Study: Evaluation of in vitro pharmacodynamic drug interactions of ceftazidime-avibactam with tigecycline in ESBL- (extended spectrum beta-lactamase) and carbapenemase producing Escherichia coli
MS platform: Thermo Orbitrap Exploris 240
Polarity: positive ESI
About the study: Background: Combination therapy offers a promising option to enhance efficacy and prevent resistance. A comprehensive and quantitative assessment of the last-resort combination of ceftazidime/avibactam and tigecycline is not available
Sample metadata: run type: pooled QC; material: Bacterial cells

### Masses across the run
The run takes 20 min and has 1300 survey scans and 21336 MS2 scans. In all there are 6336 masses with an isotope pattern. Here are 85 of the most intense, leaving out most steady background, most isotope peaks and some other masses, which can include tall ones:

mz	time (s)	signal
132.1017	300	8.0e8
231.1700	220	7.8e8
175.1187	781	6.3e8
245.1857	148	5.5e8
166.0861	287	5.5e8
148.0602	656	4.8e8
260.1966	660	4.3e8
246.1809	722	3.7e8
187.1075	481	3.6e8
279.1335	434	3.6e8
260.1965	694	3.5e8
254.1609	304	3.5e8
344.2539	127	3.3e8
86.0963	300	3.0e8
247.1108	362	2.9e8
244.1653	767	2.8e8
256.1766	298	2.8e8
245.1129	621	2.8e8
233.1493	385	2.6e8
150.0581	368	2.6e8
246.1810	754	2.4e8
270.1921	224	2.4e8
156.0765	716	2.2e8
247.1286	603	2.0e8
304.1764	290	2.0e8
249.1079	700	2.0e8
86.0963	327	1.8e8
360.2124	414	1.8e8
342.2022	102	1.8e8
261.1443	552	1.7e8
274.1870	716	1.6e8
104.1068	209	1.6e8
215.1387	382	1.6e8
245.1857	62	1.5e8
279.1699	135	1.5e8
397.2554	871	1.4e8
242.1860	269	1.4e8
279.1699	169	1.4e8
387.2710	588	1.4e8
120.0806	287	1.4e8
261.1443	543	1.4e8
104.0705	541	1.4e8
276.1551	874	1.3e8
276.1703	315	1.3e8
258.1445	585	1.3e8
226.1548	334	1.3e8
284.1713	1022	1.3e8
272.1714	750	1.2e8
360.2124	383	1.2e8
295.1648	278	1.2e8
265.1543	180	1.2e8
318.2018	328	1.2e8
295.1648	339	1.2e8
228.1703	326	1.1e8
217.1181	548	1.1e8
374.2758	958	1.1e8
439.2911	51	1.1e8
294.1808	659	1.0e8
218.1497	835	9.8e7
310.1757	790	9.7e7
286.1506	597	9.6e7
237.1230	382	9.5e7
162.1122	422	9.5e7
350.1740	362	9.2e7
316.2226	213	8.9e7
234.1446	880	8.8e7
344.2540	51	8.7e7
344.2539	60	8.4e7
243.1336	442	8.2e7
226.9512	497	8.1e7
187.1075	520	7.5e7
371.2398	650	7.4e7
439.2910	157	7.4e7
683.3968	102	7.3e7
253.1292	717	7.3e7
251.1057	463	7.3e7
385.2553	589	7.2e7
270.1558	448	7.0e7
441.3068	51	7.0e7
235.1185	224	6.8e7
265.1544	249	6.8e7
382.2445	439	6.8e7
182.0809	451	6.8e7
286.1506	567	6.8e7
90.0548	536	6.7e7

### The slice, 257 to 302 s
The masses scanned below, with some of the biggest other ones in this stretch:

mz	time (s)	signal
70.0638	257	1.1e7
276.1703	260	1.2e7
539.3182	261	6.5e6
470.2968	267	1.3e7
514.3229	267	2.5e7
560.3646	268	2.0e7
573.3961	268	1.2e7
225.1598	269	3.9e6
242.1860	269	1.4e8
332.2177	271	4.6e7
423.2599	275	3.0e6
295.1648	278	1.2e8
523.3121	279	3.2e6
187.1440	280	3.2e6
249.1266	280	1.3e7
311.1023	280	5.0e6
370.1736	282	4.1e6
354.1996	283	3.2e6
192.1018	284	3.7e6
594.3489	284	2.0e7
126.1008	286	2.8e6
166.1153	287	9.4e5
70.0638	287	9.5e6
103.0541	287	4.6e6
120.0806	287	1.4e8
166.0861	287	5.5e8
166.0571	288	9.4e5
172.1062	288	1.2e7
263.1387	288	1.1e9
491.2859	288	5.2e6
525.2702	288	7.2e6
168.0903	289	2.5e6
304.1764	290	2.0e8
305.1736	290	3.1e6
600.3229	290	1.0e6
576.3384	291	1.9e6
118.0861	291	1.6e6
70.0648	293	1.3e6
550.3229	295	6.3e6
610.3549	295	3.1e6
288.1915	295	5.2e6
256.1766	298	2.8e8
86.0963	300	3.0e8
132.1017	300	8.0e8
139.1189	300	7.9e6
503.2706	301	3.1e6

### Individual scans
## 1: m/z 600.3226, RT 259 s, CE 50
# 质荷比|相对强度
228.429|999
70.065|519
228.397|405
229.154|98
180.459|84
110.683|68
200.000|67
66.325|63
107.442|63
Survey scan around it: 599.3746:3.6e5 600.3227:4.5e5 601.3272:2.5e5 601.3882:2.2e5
Tentative composition C27H46N5O10+. A better scan would help confirm this. Much of the strong signal is not assigned to this ion.

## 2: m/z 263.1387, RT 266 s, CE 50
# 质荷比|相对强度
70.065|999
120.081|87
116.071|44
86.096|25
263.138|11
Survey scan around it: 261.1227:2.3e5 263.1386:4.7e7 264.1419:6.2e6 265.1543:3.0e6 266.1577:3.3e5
[M+H]+ of C14H18N2O3; a weak lead is Prolylyphenylalanine, O=C(O)C(Cc1ccccc1)NC(=O)C1CCCN1 or something close to it. Confidence 0.58. Likely class: Carboxylic acids and derivatives.
Peaks:
m/z 70.065 C4H8N+
m/z 116.071 C5H10NO2+
m/z 120.081 C8H10N+
m/z 263.138 C14H19N2O3+ (precursor)

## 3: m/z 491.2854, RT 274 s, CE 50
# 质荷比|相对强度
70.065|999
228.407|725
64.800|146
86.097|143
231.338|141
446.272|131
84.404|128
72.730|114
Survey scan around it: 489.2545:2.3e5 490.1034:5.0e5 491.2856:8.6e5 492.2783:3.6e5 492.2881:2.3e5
The ion is C25H39N4O6+. A better scan would help confirm this. Much of the strong signal is not assigned to this ion.

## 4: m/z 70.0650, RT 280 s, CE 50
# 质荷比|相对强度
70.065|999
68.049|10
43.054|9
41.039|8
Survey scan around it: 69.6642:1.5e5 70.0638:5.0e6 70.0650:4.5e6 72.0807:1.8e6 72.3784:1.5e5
The ion is C4H8N+. Confidence 0.99.
Peaks:
m/z 41.039 C3H5+ (CH3N lost)
m/z 43.054 C3H7+ (HCN lost)
m/z 70.065 C4H8N+ (precursor)

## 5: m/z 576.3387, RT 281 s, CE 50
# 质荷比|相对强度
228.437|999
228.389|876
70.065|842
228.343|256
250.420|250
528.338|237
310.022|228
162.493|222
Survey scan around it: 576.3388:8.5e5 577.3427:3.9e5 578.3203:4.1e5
Tentative composition C29H46N5O7+. A better scan would help confirm this. Much of the strong signal is not assigned to this ion.

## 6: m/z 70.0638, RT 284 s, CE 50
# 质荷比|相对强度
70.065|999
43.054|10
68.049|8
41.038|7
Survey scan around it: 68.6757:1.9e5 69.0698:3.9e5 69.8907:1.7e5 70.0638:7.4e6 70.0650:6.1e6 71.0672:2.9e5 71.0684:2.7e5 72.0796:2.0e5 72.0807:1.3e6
Tentative composition C4H8N+. Confidence 0.88.
Peaks:
m/z 41.038 C3H5+ (CH3N lost)
m/z 43.054 C3H7+ (HCN lost)
m/z 70.065 C4H8N+ (precursor)

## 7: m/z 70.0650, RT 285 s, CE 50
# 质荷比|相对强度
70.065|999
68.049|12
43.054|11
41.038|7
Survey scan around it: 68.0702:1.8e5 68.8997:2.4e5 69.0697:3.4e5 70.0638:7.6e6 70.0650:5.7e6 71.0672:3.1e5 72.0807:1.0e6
The ion is C4H8N+. Confidence 0.99.
Peaks:
m/z 41.038 C3H5+ (CH3N lost)
m/z 43.054 C3H7+ (HCN lost)
m/z 70.065 C4H8N+ (precursor)

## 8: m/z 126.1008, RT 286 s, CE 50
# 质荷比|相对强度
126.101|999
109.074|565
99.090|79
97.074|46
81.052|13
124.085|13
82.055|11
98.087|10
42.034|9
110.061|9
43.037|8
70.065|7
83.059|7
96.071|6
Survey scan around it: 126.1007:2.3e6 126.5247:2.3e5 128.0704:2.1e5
Losses from the precursor: NH3 to 109.074, HCN to 99.090. No confident formula. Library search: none.

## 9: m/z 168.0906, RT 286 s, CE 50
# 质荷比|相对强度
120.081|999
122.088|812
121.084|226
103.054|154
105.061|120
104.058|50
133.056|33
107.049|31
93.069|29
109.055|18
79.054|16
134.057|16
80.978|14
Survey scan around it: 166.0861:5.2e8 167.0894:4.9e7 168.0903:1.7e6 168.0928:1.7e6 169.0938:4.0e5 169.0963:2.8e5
By mass alone: 120.081 C8H10N+, 103.054 C8H7+. Possible markers: 120.081 (phenylalanine immonium). No confident formula. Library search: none.

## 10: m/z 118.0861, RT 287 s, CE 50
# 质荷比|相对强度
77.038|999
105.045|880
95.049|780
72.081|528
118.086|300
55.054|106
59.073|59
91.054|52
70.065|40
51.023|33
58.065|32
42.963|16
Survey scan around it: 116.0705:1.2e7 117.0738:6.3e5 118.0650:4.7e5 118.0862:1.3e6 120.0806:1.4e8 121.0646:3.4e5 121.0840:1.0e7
The ion is C5H12NO2+.

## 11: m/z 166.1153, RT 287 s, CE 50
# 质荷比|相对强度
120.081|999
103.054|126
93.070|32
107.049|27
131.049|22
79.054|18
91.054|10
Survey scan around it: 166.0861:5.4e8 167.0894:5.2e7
No confident formula. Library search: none. The spectrum may be mixed.

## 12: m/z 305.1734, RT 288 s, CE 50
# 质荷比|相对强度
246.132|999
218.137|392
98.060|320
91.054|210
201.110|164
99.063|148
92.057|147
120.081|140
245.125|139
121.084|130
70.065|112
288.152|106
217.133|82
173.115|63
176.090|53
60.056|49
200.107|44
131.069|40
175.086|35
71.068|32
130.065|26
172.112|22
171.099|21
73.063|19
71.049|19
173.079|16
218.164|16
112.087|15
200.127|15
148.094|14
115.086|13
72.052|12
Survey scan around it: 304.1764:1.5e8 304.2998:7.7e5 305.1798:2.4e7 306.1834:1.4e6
By mass alone: 120.081 C8H10N+, 98.060 C5H8NO+, 91.054 C7H7+, 70.065 C4H8N+. Possible markers: 91.054 (benzyl or tropylium). No confident formula. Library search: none. The spectrum may be mixed.

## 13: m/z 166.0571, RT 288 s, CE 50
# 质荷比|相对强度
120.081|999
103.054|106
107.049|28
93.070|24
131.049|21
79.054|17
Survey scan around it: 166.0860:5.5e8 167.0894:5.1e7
By mass alone: 120.081 C8H10N+, 103.054 C8H7+. Possible markers: 120.081 (phenylalanine immonium). No confident formula. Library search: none. The spectrum may be mixed.

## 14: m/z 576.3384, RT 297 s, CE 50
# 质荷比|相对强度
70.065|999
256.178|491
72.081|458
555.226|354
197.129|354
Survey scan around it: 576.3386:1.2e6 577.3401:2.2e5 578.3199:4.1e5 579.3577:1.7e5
C29H46N5O7+; most likely C29H45N5O7 as [M+H]+. No structure assigned. A better scan would help confirm this. Confidence 0.75.
Peaks:
m/z 70.065 C4H8N+
m/z 72.081 C4H10N+
m/z 197.129 C10H17N2O2+

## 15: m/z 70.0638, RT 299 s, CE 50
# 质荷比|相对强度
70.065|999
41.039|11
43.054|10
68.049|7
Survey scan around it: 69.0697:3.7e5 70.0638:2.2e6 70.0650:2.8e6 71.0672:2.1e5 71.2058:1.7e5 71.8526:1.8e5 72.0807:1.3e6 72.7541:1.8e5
Tentative composition C4H8N+. Confidence 0.88.
Peaks:
m/z 41.039 C3H5+ (CH3N lost)
m/z 43.054 C3H7+ (HCN lost)
m/z 70.065 C4H8N+ (precursor)

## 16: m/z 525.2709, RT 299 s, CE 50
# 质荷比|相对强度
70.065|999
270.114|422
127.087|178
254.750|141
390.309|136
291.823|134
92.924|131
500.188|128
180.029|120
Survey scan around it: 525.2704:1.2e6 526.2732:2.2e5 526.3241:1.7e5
This mass peaks at the same time as that of scan 2, and the two masses fit one molecule, C14H18N2O3, as [M+H]+ there and [2M+H]+ here. So this ion is probably C28H37N4O6+.
Peaks:
m/z 70.065 C4H8N+
m/z 127.087 C6H11N2O+
m/z 180.029 C8H6NO4+
m/z 270.114 C19H14N2+•

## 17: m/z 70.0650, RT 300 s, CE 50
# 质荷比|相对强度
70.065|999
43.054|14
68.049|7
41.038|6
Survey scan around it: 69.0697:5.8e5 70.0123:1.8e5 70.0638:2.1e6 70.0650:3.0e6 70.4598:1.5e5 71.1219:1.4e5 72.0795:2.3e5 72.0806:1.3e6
The ion is C4H8N+. Confidence 0.99.
Peaks:
m/z 41.038 C3H5+ (CH3N lost)
m/z 43.054 C3H7+ (HCN lost)
m/z 70.065 C4H8N+ (precursor)

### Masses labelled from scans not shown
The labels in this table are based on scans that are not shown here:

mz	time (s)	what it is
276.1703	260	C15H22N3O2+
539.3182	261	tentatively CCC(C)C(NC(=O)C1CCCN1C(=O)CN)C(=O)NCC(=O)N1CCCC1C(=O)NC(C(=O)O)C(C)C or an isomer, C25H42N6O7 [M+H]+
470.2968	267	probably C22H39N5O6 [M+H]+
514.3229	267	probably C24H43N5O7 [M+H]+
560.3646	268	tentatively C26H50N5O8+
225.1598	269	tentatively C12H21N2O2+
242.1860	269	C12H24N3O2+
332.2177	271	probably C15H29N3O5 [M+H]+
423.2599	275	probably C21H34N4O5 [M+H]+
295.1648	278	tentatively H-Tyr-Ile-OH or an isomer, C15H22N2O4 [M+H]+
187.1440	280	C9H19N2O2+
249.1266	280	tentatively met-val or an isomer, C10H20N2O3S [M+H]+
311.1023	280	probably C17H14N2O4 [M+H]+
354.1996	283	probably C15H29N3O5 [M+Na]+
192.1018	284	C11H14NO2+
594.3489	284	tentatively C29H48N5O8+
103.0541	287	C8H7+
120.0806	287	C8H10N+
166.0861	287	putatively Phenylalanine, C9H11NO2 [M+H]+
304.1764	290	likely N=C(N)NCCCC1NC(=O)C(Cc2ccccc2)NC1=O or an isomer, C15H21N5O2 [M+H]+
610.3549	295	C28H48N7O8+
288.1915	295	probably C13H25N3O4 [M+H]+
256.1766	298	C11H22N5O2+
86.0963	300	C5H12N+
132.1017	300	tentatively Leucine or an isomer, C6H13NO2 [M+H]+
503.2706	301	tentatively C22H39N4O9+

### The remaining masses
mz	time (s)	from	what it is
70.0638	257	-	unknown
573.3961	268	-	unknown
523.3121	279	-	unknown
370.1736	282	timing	probably [M+K]+ of the molecule that gives 354.1996 (C15H29N3O5)
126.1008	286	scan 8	unknown
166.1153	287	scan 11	unknown
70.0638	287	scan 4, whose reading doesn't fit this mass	unknown
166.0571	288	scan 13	unknown
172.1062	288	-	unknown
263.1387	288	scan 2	tentatively Prolylyphenylalanine or an isomer, C14H18N2O3 [M+H]+
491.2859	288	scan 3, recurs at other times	probably C25H39N4O6+ (the spectrum may be mixed) (perhaps background, or a peak's tail)
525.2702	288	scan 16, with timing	probably [2M+H]+ of the molecule that gives 263.1387 (tentatively Prolylyphenylalanine or an isomer)
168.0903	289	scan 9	unknown
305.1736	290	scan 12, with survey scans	probably an isotope peak of 304.1764
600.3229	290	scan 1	tentatively C27H46N5O10+ (the spectrum may be mixed)
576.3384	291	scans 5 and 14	probably C29H45N5O7 [M+H]+
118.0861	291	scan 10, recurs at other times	probably C5H12NO2+ (perhaps background, or a peak's tail)
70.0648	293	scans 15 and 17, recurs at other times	tentatively C4H8N+ (perhaps background, or a peak's tail)
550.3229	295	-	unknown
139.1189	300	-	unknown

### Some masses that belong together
- At 283 s, 2 masses probably come from one molecule, C15H29N3O5: 354.1996 [M+Na]+ and 370.1736 [M+K]+.
- At 288 s, 2 masses probably come from one molecule, tentatively Prolylyphenylalanine or an isomer (C14H18N2O3): 263.1387 [M+H]+ and 525.2702 [2M+H]+.